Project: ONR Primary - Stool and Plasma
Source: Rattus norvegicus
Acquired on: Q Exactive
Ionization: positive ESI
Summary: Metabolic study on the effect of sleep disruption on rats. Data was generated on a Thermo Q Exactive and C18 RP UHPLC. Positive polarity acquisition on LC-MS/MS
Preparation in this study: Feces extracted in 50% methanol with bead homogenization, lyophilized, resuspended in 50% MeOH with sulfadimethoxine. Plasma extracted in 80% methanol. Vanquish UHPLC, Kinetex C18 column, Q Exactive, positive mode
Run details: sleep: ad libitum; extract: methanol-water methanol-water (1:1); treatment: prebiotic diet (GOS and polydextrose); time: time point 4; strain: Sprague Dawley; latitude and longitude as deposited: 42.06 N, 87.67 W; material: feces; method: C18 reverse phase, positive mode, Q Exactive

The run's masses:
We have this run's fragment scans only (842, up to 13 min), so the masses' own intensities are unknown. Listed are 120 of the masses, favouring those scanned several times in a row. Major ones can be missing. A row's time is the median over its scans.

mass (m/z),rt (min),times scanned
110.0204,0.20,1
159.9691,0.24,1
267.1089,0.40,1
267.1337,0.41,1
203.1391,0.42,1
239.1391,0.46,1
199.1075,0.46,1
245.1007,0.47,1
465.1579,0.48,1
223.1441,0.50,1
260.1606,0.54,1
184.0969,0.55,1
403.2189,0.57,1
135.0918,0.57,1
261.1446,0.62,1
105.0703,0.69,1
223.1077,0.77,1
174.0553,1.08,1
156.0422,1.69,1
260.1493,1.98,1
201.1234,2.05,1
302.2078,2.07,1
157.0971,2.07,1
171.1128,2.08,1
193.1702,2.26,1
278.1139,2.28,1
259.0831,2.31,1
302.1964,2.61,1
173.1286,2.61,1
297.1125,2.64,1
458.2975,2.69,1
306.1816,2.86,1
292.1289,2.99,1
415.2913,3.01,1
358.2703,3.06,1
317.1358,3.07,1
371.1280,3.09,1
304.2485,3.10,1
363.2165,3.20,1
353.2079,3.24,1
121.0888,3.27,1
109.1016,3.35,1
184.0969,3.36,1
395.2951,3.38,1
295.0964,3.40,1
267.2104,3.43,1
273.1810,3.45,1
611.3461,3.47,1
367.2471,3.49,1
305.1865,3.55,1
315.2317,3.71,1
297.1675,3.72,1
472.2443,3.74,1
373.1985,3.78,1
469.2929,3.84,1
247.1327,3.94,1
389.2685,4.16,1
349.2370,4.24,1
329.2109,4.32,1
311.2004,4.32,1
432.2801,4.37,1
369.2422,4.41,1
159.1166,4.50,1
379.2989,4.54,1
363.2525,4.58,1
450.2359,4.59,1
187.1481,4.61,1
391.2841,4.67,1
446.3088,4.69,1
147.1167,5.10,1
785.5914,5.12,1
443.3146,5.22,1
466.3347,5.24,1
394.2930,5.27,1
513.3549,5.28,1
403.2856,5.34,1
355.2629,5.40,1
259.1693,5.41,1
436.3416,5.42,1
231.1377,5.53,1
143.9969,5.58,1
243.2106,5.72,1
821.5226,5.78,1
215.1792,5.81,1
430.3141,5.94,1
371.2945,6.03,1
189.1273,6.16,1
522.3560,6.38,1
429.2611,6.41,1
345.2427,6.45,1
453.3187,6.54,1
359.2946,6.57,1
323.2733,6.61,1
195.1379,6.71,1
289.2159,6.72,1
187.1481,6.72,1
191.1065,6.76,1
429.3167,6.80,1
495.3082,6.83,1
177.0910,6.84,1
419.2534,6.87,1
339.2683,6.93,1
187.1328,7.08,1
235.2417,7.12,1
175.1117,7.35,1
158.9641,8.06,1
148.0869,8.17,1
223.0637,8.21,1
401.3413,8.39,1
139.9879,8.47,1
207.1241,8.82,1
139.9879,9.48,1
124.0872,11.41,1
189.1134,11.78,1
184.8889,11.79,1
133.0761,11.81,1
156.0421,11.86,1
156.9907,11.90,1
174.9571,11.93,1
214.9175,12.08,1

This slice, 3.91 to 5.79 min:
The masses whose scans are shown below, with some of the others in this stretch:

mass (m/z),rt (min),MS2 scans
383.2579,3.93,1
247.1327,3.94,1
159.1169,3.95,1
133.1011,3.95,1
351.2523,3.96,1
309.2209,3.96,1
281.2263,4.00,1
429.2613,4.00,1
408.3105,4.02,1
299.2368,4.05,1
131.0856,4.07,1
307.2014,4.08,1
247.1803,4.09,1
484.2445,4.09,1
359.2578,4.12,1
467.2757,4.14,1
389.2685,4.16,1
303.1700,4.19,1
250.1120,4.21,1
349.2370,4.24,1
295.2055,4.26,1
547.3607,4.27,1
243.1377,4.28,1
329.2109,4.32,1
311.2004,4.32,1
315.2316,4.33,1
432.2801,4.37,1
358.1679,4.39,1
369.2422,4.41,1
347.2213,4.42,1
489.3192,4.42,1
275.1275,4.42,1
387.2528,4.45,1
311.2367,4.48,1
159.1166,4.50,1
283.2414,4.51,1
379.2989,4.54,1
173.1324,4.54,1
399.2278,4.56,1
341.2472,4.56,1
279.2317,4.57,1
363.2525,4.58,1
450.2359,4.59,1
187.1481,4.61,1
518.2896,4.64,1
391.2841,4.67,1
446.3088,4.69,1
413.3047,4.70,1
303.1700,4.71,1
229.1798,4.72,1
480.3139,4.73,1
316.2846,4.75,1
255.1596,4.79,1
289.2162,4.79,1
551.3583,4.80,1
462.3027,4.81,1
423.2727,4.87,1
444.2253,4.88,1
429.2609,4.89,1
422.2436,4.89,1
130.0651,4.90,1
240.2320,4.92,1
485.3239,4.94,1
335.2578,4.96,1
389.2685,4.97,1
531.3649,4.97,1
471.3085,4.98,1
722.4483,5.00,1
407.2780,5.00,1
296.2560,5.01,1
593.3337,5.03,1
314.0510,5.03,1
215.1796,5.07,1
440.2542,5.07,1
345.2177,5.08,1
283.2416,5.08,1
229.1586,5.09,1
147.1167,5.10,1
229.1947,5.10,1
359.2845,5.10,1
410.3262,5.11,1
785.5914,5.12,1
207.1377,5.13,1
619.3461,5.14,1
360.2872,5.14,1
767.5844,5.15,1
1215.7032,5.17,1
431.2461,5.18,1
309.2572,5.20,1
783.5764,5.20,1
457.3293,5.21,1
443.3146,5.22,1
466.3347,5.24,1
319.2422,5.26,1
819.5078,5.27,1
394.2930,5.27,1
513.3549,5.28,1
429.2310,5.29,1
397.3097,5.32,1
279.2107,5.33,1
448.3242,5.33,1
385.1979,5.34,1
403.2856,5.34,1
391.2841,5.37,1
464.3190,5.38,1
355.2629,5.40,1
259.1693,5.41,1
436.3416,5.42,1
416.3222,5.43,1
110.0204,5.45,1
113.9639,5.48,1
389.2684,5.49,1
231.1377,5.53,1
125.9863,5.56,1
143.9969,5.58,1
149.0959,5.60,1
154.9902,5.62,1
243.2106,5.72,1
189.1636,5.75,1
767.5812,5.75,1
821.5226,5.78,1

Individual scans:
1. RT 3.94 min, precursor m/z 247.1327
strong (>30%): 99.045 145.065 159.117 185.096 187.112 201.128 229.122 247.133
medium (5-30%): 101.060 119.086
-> Composition C15H19O3+; not identified further.
Fragment ions:
  247.133 = C15H19O3+ (precursor)
  229.122 = C15H17O2+ loss of H2O
  201.128 = C14H17O+ loss of CH2O2
  187.112 = C13H15O+ loss of C2H4O2
  185.096 = C13H13O+ loss of C2H6O2
  159.117 = C12H15+ loss of C3H4O3
  145.065 = C10H9O+
  119.086 = C9H11+
  101.060 = C5H9O2+
  99.045 = C5H7O2+

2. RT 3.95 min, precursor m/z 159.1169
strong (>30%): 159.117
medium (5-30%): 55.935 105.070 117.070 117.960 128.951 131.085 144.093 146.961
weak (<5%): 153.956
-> Composition C12H15+; not identified further.
Structure candidates for C12H16O [M+H-H2O]+, most likely first:
  4,6-dimethyl-1,2,3,4-tetrahydronaphthalen-1-ol, Cc1ccc2c(c1)C(C)CCC2O 0.09
  1,6-dimethyl-3,4-dihydro-2H-naphthalen-1-ol, Cc1ccc2c(c1)CCCC2(C)O 0.09
  4,5-dimethyl-1,2,3,4-tetrahydronaphthalen-1-ol, Cc1cccc2c1C(C)CCC2O 0.05
  2,2,5-trimethyl-1,3-dihydroinden-1-ol, Cc1ccc2c(c1)CC(C)(C)C2O 0.03
  something else 0.74
Fragment ions:
  159.117 = C12H15+ (precursor)
  144.093 = C11H12+•
  131.085 = C10H11+ loss of C2H4
  117.070 = C9H9+ loss of C3H6
  105.070 = C8H9+ loss of C4H6

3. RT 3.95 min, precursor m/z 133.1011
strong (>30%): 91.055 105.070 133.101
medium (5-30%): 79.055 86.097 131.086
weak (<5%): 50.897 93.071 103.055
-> Level 4: C10H13+.
Fragment ions:
  133.101 = C10H13+ (precursor)
  105.070 = C8H9+ loss of C2H4
  103.055 = C8H7+ loss of C2H6
  93.071 = C7H9+ loss of C3H4
  91.055 = C7H7+ loss of C3H6
  79.055 = C6H7+ loss of C4H6

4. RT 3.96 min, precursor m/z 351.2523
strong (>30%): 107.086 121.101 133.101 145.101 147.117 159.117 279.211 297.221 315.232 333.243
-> C21H35O4+; most likely C21H34O4 as [M+H]+. No structure assigned. Likely class: Steroids and steroid derivatives.
Structure candidates for C21H34O4 [M+H]+, most likely first:
  3alpha,20alpha,21-Trihydroxy-5beta-pregnane-11-one, CC12CC(=O)C3C(CCC4CC(O)CCC43C)C1CCC2C(O)CO 0.30
  Pregnanetriolone, CC(O)C1(O)CCC2C3CCC4CC(O)CCC4(C)C3C(=O)CC21C 0.07
  something else 0.63
Fragment ions:
  333.243 = C21H33O3+ loss of H2O
  315.232 = C21H31O2+ loss of 2 H2O
  297.221 = C21H29O+ loss of 3 H2O
  279.211 = C21H27+
  159.117 = C12H15+
  147.117 = C11H15+
  145.101 = C11H13+
  133.101 = C10H13+
  121.101 = C9H13+
  107.086 = C8H11+

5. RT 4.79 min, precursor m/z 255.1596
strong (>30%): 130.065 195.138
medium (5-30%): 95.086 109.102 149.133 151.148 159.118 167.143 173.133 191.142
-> C14H23O4+; most likely C14H22O4 as [M+H]+. No structure assigned. This scan alone may not settle the call.
Fragment ions:
  195.138 = C12H19O2+ loss of C2H4O2
  173.133 = C13H17+
  167.143 = C11H19O+ loss of C3H4O3
  159.118 = C12H15+
  151.148 = C11H19+
  149.133 = C11H17+
  109.102 = C8H13+
  95.086 = C7H11+

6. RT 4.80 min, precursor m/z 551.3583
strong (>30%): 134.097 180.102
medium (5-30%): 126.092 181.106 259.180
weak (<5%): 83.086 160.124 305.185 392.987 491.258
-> By mass alone: 134.097 C9H12N+, 126.092 C7H12NO+. Formula: undetermined. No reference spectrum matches.

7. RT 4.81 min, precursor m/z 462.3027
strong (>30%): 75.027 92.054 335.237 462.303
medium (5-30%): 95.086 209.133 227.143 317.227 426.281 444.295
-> Tentatively CSCCNC(=O)CCC(C)C1CCC2C3C(=O)CC4CC(O)CCC4(C)C3CC(O)C12C (C27H45NO4S, [M+H-H2O]+).
Structure candidates for C27H45NO4S [M+H-H2O]+, most likely first:
  CSCCNC(=O)CCC(C)C1CCC2C3C(=O)CC4CC(O)CCC4(C)C3CC(O)C12C 0.55
  something else 0.45
Fragment ions:
  462.303 = C27H44NO3S+ (precursor)
  444.295 = C27H42NO2S+ loss of H2O
  335.237 = C24H31O+
  317.227 = C24H29+
  227.143 = C16H19O+
  209.133 = C16H17+
  95.086 = C7H11+
  92.054 = C3H10NS+
  75.027 = C3H7S+

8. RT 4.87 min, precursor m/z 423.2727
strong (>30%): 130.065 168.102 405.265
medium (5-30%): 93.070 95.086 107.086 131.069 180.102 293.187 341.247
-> Best ion formula, uncertain: C24H39O6+. This scan alone may not settle the call. Much of the strong signal is not assigned to this ion.

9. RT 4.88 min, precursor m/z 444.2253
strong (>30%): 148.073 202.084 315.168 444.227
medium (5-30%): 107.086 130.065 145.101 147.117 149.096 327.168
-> Best ion formula, uncertain: C25H31N3NaO3+. This scan alone may not settle the call.
Fragment ions:
  444.227 = C25H31N3NaO3+ (precursor)
  327.168 = C17H24N2NaO3+
  315.168 = C16H24N2NaO3+
  202.084 = C10H13NNaO2+
  149.096 = C10H13O+
  148.073 = C7H11NNaO+
  147.117 = C11H15+
  145.101 = C11H13+
  130.065 = C9H8N+
  107.086 = C8H11+

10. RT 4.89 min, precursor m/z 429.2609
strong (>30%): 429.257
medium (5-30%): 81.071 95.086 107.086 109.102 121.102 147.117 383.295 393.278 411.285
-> By mass alone: 147.117 C11H15+, 121.102 C9H13+, 109.102 C8H13+, 107.086 C8H11+, 95.086 C7H11+, 81.071 C6H9+. Formula: undetermined. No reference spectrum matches.

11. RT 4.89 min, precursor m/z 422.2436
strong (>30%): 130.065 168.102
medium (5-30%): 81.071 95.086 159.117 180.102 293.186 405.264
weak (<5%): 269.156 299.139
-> C25H32N3O3+; most likely C25H31N3O3 as [M+H]+. No structure assigned.
Fragment ions:
  299.139 = C17H19N2O3+
  293.186 = C16H25N2O3+
  180.102 = C10H14NO2+
  168.102 = C9H14NO2+
  159.117 = C12H15+
  130.065 = C9H8N+
  95.086 = C7H11+
  81.071 = C6H9+

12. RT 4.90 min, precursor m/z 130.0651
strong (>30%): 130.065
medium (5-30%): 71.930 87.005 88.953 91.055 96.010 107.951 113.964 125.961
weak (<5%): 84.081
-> Best ion formula, uncertain: C9H8N+. May be an in-source fragment.

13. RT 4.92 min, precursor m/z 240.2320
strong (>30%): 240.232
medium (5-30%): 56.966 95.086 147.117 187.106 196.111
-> Best ion formula, uncertain: C15H30NO+.

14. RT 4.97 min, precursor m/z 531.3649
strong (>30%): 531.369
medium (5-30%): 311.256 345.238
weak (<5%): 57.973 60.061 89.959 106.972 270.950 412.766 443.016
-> Best ion formula, uncertain: C30H52NaO6+. This scan alone may not settle the call.

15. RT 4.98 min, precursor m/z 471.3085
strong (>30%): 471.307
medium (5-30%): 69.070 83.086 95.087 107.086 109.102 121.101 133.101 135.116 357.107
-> C27H44NaO5+; most likely C27H44O5 as [M+Na]+. No structure assigned. This scan alone may not settle the call.
Fragment ions:
  471.307 = C27H44NaO5+ (precursor)
  133.101 = C10H13+
  121.101 = C9H13+
  109.102 = C8H13+
  107.086 = C8H11+
  95.087 = C7H11+
  83.086 = C6H11+
  69.070 = C5H9+

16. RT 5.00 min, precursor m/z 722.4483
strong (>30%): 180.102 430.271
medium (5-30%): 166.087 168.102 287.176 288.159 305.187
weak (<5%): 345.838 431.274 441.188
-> By mass alone: 168.102 C9H14NO2+, 166.087 C9H12NO2+. Formula: undetermined. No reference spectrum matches.

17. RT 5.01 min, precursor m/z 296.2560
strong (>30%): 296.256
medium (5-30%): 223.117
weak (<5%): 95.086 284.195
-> Composition C16H35NNaO2+; not identified further. This ion alone may not settle the call.

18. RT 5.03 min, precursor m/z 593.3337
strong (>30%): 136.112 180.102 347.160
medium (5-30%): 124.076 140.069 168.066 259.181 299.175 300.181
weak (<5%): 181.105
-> Tentatively Urobilinogen, CCC1=C(C)C(Cc2[nH]c(Cc3[nH]c(CC4NC(=O)C(C)=C4CC)c(C)c3CCC(=O)O)c(CCC(=O)O)c2C)NC1=O (C33H44N4O6, [M+H]+). Likely class: Tetrapyrroles and derivatives.
Structure candidates for C33H44N4O6 [M+H]+, most likely first:
  Urobilinogen, CCC1=C(C)C(Cc2[nH]c(Cc3[nH]c(CC4NC(=O)C(C)=C4CC)c(C)c3CCC(=O)O)c(CCC(=O)O)c2C)NC1=O 0.61
  CCC1=C(C)C(Cc2[nH]c(Cc3[nH]c(CC4NC(=O)C(CC)=C4C)c(C)c3CCC(=O)O)c(CCC(=O)O)c2C)NC1=O 0.08
  something else 0.31
Fragment ions:
  347.160 = C18H23N2O5+
  300.181 = C15H26NO5+
  259.181 = C16H23N2O+
  180.102 = C10H14NO2+
  168.066 = C8H10NO3+
  136.112 = C9H14N+
  124.076 = C7H10NO+

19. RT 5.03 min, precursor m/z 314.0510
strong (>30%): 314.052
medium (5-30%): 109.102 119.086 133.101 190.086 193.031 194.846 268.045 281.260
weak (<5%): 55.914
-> Best ion formula, uncertain: C13H16NO4S2+. This scan alone may not settle the call.
Structure candidates for C13H15NO4S2 [M+H]+, most likely first:
  Rentiapril, O=C(O)C1CSC(c2ccccc2O)N1C(=O)CCS 0.18
  something else 0.82
Fragment ions:
  314.052 = C13H16NO4S2+ (precursor)
  193.031 = C10H9O2S+
  190.086 = C11H12NO2+
  133.101 = C10H13+
  119.086 = C9H11+
  109.102 = C8H13+

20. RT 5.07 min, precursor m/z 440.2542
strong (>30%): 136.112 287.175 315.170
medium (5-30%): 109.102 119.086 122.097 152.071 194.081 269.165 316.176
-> Best ion formula, uncertain: C25H34N3O4+. This ion alone may not settle the call.
Fragment ions:
  315.170 = C18H23N2O3+
  287.175 = C17H23N2O2+
  269.165 = C17H21N2O+
  194.081 = C10H12NO3+
  152.071 = C8H10NO2+
  136.112 = C9H14N+
  122.097 = C8H12N+
  119.086 = C9H11+
  109.102 = C8H13+

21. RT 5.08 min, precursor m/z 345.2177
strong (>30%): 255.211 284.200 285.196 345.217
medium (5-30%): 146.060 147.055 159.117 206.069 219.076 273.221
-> C20H29N2O3+; most likely C20H28N2O3 as [M+H]+. No structure assigned. This scan alone may not settle the call.
Fragment ions:
  345.217 = C20H29N2O3+ (precursor)
  285.196 = C18H25N2O+ loss of C2H4O2
  255.211 = C19H27+ loss of CH2N2O3
  219.076 = C11H11N2O3+
  206.069 = C10H10N2O3+•
  159.117 = C12H15+
  147.055 = C8H7N2O+
  146.060 = C9H8NO+

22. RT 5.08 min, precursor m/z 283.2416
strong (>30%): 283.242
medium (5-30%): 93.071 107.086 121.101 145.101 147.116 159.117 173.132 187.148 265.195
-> Best ion formula, uncertain: C21H31+.
Fragment ions:
  283.242 = C21H31+ (precursor)
  187.148 = C14H19+ loss of C7H12
  173.132 = C13H17+
  159.117 = C12H15+
  147.116 = C11H15+
  145.101 = C11H13+
  121.101 = C9H13+
  107.086 = C8H11+
  93.071 = C7H9+

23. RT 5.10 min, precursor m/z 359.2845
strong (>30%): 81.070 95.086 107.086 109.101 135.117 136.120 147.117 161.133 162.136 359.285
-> By mass alone: 147.117 C11H15+, 135.117 C10H15+, 109.101 C8H13+, 107.086 C8H11+, 95.086 C7H11+, 81.070 C6H9+. Formula: undetermined. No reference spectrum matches.

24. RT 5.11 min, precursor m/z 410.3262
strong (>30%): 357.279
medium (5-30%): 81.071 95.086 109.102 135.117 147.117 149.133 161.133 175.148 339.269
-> Likely Deoxycholic acid, CC(CCC(=O)O)C1CCC2C3CCC4CC(O)CCC4(C)C3CC(O)C12C or a close isomer (C24H40O4, [M+NH4]+). Likely class: Steroids and steroid derivatives.
Structure candidates for C24H40O4 [M+NH4]+, most likely first:
  Deoxycholic acid, CC(CCC(=O)O)C1CCC2C3CCC4CC(O)CCC4(C)C3CC(O)C12C 0.26
  Hyodeoxycholic acid, CC(CCC(=O)O)C1CCC2C3CC(O)C4CC(O)CCC4(C)C3CCC12C 0.08
  ChenoDeoxyCholic acid, CC(CCC(=O)O)C1CCC2C3C(O)CC4CC(O)CCC4(C)C3CCC12C 0.08
  CC(CCC(=O)O)C1CCC2C3CCC4CC(O)CCC4(C)C3C(O)CC12C 0.04
  11beta,12beta-Dihydroxy-5beta-cholan-24-oic Acid, CC(CCC(=O)O)C1CCC2C3CCC4CCCCC4(C)C3C(O)C(O)C12C 0.04
  something else 0.50
Fragment ions:
  357.279 = C24H37O2+ loss of 2 H2O + NH3
  339.269 = C24H35O+
  175.148 = C13H19+
  161.133 = C12H17+
  149.133 = C11H17+
  147.117 = C11H15+
  135.117 = C10H15+
  109.102 = C8H13+
  95.086 = C7H11+
  81.071 = C6H9+

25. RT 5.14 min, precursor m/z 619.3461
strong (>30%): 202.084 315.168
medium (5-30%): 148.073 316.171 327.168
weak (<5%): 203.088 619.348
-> Likely Stercobilinogen, CCC1C(=O)NC(Cc2[nH]c(Cc3[nH]c(CC4NC(=O)C(C)C4CC)c(C)c3CCC(=O)O)c(CCC(=O)O)c2C)C1C (C33H48N4O6, [M+Na]+).
Structure candidates for C33H48N4O6 [M+Na]+, most likely first:
  Stercobilinogen, CCC1C(=O)NC(Cc2[nH]c(Cc3[nH]c(CC4NC(=O)C(C)C4CC)c(C)c3CCC(=O)O)c(CCC(=O)O)c2C)C1C 0.77
  something else 0.23
Fragment ions:
  619.348 = C33H48N4NaO6+ (precursor)
  202.084 = C10H13NNaO2+
  148.073 = C7H11NNaO+

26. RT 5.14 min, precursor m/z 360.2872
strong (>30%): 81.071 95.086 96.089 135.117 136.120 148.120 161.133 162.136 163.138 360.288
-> By mass alone: 135.117 C10H15+, 95.086 C7H11+, 81.071 C6H9+. Formula: undetermined. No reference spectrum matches.

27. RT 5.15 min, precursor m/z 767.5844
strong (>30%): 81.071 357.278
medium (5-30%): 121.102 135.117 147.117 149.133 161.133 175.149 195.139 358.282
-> C48H79O7+; most likely C48H78O7 as [M+H]+. No structure assigned.

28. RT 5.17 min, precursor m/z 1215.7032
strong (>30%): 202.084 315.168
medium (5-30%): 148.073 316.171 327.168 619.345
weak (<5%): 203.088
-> Appears at about the same time as scan 25, and the two masses fit one molecule, C33H48N4O6, as [M+Na]+ there and [2M+Na]+ here. The ion is then C66H96N8NaO12+.
Fragment ions:
  148.073 = C7H11NNaO+

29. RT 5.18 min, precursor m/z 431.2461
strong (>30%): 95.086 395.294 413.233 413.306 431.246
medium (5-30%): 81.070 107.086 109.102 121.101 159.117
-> By mass alone: 159.117 C12H15+, 121.101 C9H13+, 109.102 C8H13+, 107.086 C8H11+, 95.086 C7H11+, 81.070 C6H9+. Formula: undetermined. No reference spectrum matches.

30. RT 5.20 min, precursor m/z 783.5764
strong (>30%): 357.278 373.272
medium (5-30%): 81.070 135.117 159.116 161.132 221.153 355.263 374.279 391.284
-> Best ion formula, uncertain: C48H79O8+.

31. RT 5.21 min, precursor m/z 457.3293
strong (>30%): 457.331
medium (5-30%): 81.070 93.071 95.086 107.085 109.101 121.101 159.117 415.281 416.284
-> Best ion formula, uncertain: C27H46NaO4+.
Fragment ions:
  457.331 = C27H46NaO4+ (precursor)
  159.117 = C12H15+
  121.101 = C9H13+
  109.101 = C8H13+
  107.085 = C8H11+
  95.086 = C7H11+
  93.071 = C7H9+
  81.070 = C6H9+

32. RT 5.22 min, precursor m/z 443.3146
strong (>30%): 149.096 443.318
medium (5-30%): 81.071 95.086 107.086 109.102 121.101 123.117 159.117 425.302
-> Best ion formula, uncertain: C28H43O4+.
Fragment ions:
  443.318 = C28H43O4+ (precursor)
  159.117 = C12H15+
  149.096 = C10H13O+
  123.117 = C9H15+
  121.101 = C9H13+
  109.102 = C8H13+
  107.086 = C8H11+
  95.086 = C7H11+
  81.071 = C6H9+

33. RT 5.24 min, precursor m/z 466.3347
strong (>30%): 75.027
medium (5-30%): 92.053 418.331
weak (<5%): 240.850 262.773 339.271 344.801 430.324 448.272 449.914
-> Tentatively CSCCNC(=O)CCC(C)C1CCC2C3C(O)CC4CC(O)CCC4(C)C3CCC12C or a related isomer (C27H47NO3S, [M+H]+).
Structure candidates for C27H47NO3S [M+H]+, most likely first:
  CSCCNC(=O)CCC(C)C1CCC2C3C(O)CC4CC(O)CCC4(C)C3CCC12C 0.20
  CSCCNC(=O)CCC(C)C1CCC2C3CCC4CC(O)CCC4(C)C3CC(O)C12C 0.08
  CSCCNC(=O)CCC(C)C1CCC2C3CC(O)C4CC(O)CCC4(C)C3CCC12C (in silico) 0.05
  something else 0.67
Fragment ions:
  418.331 = C26H44NO3+ loss of CH4S
  92.053 = C3H10NS+
  75.027 = C3H7S+

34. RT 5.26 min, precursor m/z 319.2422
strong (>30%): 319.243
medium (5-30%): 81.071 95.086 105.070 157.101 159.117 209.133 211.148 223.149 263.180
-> Best ion formula, uncertain: C24H31+.
Fragment ions:
  319.243 = C24H31+ (precursor)
  263.180 = C20H23+ loss of C4H8
  223.149 = C17H19+ loss of C7H12
  211.148 = C16H19+
  209.133 = C16H17+
  159.117 = C12H15+
  157.101 = C12H13+
  105.070 = C8H9+
  95.086 = C7H11+
  81.071 = C6H9+

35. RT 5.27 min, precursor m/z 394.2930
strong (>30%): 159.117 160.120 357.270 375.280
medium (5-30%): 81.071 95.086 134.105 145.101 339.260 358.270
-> By mass alone: 159.117 C12H15+, 145.101 C11H13+, 95.086 C7H11+, 81.071 C6H9+. Formula: undetermined. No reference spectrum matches.

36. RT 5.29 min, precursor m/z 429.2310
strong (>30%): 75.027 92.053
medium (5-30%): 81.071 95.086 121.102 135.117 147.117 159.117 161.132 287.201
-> By mass alone: 161.132 C12H17+, 159.117 C12H15+, 147.117 C11H15+, 135.117 C10H15+, 121.102 C9H13+, 95.086 C7H11+, 81.071 C6H9+. Formula: undetermined. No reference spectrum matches.

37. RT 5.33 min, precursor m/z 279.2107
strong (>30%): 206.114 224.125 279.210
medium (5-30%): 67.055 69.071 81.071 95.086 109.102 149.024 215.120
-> Best ion formula, uncertain: C21H27+. May be an in-source fragment.

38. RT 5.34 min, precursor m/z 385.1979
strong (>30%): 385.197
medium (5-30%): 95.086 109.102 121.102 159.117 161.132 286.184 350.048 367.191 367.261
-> Best ion formula, uncertain: C21H30NaO5+.

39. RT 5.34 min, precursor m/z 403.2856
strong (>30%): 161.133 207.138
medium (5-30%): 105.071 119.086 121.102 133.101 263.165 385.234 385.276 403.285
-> Neutral losses: H2O to 385.276. Candidate ion formulas, none certain: C25H39O4+, score 0.76. Under C25H39O4+: peaks explained: 263.165 C16H23O3+, 207.138 C13H19O2+, 161.133 C12H17+, 133.101 C10H13+, 121.102 C9H13+, 119.086 C9H11+, 105.071 C8H9+. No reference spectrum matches.

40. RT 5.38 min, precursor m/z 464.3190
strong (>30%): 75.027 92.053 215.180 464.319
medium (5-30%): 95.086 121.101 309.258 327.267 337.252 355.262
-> C27H46NO3S+; most likely C27H45NO3S as [M+H]+. No structure assigned.
Structure candidates for C27H45NO3S [M+H]+, most likely first:
  CSCCNC(=O)CCC(C)C1CCC2C3CCC4CC(O)CCC4(C)C3CC(=O)C12C (in silico) 0.12
  something else 0.88
Fragment ions:
  464.319 = C27H46NO3S+ (precursor)
  337.252 = C24H33O+
  309.258 = C23H33+
  215.180 = C16H23+
  121.101 = C9H13+
  95.086 = C7H11+
  92.053 = C3H10NS+
  75.027 = C3H7S+

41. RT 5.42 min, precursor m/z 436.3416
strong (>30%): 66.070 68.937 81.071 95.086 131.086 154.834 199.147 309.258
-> Best ion formula, uncertain: C26H46NO4+.
Structure candidates for C26H42O4 [M+NH4]+, most likely first:
  CC(CO)CCCC(C)C1CCC2=C3OC(=O)C4CC(O)CCC4(C)C3CCC21C 0.09
  seco-plakortolide K, CC(O)(CCCCCCCCCCCCc1ccccc1)CC1(C)OC(=O)CC1O 0.05
  CC(CO)CCCC(C)C1CCC2C3=C(CCC21C)C1(C)CCC(O)CC1C(=O)O3 0.04
  something else 0.82
Fragment ions:
  309.258 = C23H33+
  131.086 = C10H11+
  95.086 = C7H11+
  81.071 = C6H9+

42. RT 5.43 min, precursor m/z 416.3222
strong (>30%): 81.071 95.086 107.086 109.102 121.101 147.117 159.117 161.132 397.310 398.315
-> By mass alone: 161.132 C12H17+, 159.117 C12H15+, 147.117 C11H15+, 121.101 C9H13+, 109.102 C8H13+, 107.086 C8H11+, 95.086 C7H11+, 81.071 C6H9+. Formula: undetermined. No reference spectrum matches.

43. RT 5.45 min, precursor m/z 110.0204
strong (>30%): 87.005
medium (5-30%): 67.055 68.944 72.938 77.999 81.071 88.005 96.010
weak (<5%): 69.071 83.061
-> Likely inorganic or metal-containing ion. This scan alone may not settle the call.

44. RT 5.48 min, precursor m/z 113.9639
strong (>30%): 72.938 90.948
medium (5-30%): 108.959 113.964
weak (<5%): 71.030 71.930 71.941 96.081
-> Probably not a sample metabolite as such: iron adduct ion, FeC2H4NO+.

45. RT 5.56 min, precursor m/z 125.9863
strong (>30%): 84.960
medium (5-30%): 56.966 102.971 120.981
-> Probably not a sample metabolite as such: calcium adduct ion, CaC3H4NO2+.

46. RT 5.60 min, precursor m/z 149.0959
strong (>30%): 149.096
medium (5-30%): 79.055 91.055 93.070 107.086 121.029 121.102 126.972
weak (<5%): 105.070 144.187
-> Composition C10H13O+; not identified further.
Fragment ions:
  149.096 = C10H13O+ (precursor)
  121.102 = C9H13+ loss of CO
  107.086 = C8H11+ loss of C2H2O
  105.070 = C8H9+ loss of C2H4O
  93.070 = C7H9+ loss of C3H4O
  91.055 = C7H7+ loss of C3H6O
  79.055 = C6H7+ loss of C4H6O

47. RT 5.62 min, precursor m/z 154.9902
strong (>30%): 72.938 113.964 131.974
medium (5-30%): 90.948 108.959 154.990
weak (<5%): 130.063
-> Likely inorganic or metal-containing ion.

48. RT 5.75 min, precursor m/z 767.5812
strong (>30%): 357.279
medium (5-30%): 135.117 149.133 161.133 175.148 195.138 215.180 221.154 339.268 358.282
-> Tentatively CC(CCC(=O)OC1CCC2(C)C(CCC3C2CC(O)C2(C)C(C(C)CCC(=O)O)CCC32)C1)C1CCC2C3CCC4CC(O)CCC4(C)C3CC(O)C12C or a related isomer (C48H78O7, [M+H]+). Likely class: Steroids and steroid derivatives.
Fragment ions:
  357.279 = C24H37O2+
  339.268 = C24H35O+
  221.154 = C14H21O2+
  215.180 = C16H23+
  195.138 = C12H19O2+
  175.148 = C13H19+
  161.133 = C12H17+
  149.133 = C11H17+
  135.117 = C10H15+

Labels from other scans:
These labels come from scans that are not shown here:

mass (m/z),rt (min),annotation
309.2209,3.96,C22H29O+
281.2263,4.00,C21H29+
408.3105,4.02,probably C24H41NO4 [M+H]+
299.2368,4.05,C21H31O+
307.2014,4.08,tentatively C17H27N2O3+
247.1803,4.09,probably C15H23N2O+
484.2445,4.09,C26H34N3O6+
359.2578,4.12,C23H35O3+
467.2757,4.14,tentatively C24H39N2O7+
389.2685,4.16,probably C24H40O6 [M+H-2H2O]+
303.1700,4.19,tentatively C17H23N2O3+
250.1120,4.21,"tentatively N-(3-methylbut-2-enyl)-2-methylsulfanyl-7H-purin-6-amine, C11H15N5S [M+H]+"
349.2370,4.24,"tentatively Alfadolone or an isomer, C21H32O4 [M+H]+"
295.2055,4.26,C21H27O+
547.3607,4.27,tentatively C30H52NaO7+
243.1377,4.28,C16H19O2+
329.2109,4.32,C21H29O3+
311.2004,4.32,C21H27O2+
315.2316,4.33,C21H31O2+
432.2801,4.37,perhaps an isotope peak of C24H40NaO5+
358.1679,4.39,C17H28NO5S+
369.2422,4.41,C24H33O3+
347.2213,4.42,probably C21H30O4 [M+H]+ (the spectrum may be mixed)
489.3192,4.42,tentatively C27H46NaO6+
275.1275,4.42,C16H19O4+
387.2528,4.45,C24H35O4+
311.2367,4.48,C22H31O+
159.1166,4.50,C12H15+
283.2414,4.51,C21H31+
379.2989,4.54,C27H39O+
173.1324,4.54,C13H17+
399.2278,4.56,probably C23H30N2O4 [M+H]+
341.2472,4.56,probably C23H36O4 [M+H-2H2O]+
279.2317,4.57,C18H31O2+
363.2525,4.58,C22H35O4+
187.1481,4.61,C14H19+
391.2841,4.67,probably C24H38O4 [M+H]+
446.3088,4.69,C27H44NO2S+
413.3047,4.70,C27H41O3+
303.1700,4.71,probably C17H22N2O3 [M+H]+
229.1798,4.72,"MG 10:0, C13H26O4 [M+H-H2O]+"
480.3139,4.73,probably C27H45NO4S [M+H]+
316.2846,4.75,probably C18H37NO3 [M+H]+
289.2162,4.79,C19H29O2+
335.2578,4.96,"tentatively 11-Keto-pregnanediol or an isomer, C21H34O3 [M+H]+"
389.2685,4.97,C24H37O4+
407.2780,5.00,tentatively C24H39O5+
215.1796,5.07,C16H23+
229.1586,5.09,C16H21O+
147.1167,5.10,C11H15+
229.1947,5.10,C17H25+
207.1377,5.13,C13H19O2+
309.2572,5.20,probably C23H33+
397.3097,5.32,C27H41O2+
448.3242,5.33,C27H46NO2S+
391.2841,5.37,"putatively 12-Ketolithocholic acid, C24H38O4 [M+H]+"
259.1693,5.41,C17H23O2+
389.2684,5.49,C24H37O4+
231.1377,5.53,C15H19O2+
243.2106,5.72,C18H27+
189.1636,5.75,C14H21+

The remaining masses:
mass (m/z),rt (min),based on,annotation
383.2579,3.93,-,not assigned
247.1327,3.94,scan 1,C15H19O3+
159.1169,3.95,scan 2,C12H15+
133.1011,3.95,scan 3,C10H13+
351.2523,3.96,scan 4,probably C21H34O4 [M+H]+
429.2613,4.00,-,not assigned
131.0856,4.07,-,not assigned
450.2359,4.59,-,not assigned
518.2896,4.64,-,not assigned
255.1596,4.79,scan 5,probably C14H22O4 [M+H]+
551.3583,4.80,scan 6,not assigned
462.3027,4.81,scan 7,"tentatively CSCCNC(=O)CCC(C)C1CCC2C3C(=O)CC4CC(O)CCC4(C)C3CC(O)C12C, C27H45NO4S [M+H-H2O]+"
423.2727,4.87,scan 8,tentatively C24H39O6+ (the spectrum may be mixed)
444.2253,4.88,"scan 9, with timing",probably [M+Na]+ of the molecule that gives 422.2436 (C25H31N3O3)
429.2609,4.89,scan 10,not assigned
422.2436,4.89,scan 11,probably C25H31N3O3 [M+H]+
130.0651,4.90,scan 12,tentatively C9H8N+
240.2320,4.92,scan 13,tentatively C15H30NO+
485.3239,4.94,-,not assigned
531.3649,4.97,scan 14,tentatively C30H52NaO6+
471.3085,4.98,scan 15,probably C27H44O5 [M+Na]+
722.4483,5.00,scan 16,not assigned
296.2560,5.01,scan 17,probably C16H35NNaO2+
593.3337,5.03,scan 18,"tentatively Urobilinogen, C33H44N4O6 [M+H]+"
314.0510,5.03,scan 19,tentatively C13H16NO4S2+
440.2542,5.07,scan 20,tentatively C25H34N3O4+
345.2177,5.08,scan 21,probably C20H28N2O3 [M+H]+
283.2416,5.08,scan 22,tentatively C21H31+
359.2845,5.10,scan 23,not assigned
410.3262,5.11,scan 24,"likely Deoxycholic acid or an isomer, C24H40O4 [M+NH4]+"
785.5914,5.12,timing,probably [2M+H]+ of the molecule that gives 410.3262 (likely Deoxycholic acid or an isomer)
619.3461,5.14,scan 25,"likely Stercobilinogen, C33H48N4O6 [M+Na]+"
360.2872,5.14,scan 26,not assigned
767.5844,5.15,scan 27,probably C48H78O7 [M+H]+
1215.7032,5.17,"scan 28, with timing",probably [2M+Na]+ of the molecule that gives 619.3461 (likely Stercobilinogen)
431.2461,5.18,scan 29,not assigned
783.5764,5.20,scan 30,tentatively C48H79O8+
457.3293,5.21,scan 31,tentatively C27H46NaO4+
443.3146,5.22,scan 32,tentatively C28H43O4+
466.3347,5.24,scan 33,"tentatively CSCCNC(=O)CCC(C)C1CCC2C3C(O)CC4CC(O)CCC4(C)C3CCC12C or an isomer, C27H47NO3S [M+H]+"
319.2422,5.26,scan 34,tentatively C24H31+
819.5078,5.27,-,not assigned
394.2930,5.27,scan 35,not assigned
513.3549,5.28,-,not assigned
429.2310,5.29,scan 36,not assigned
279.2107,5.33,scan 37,tentatively C21H27+
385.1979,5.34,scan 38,tentatively C21H30NaO5+
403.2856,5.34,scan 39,not assigned
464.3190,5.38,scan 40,probably C27H45NO3S [M+H]+
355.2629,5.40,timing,probably [M+H-2H2O]+ of the molecule that gives 391.2841 (putatively 12-Ketolithocholic acid)
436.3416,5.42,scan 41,tentatively C26H46NO4+
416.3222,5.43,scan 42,not assigned
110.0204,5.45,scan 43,probably an inorganic or metal-containing ion
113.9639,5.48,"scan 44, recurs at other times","probably an iron adduct ion (perhaps background, or a peak's tail)"
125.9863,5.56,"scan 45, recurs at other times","probably a calcium adduct ion (perhaps background, or a peak's tail)"
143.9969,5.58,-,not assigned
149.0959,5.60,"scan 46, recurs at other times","C10H13O+ (perhaps background, or a peak's tail)"
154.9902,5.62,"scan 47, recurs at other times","probably an inorganic or metal-containing ion (perhaps background, or a peak's tail)"
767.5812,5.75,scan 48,"tentatively CC(CCC(=O)OC1CCC2(C)C(CCC3C2CC(O)C2(C)C(C(C)CCC(=O)O)CCC32)C1)C1CCC2C3CCC4CC(O)CCC4(C)C3CC(O)C12C or an isomer, C48H78O7 [M+H]+"
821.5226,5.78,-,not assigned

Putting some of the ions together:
- At 4.89 min, 2 masses probably come from one molecule, C25H31N3O3: 422.2436 [M+H]+ and 444.2253 [M+Na]+.
- At 5.11 min, 2 masses probably come from one molecule, likely Deoxycholic acid or an isomer (C24H40O4): 410.3262 [M+NH4]+ and 785.5914 [2M+H]+.
- At 5.14 min, 2 masses probably come from one molecule, likely Stercobilinogen (C33H48N4O6): 619.3461 [M+Na]+ and 1215.7032 [2M+Na]+.
- At 5.37 min, 2 masses probably come from one molecule, putatively 12-Ketolithocholic acid (C24H38O4): 391.2841 [M+H]+ and 355.2629 [M+H-2H2O]+.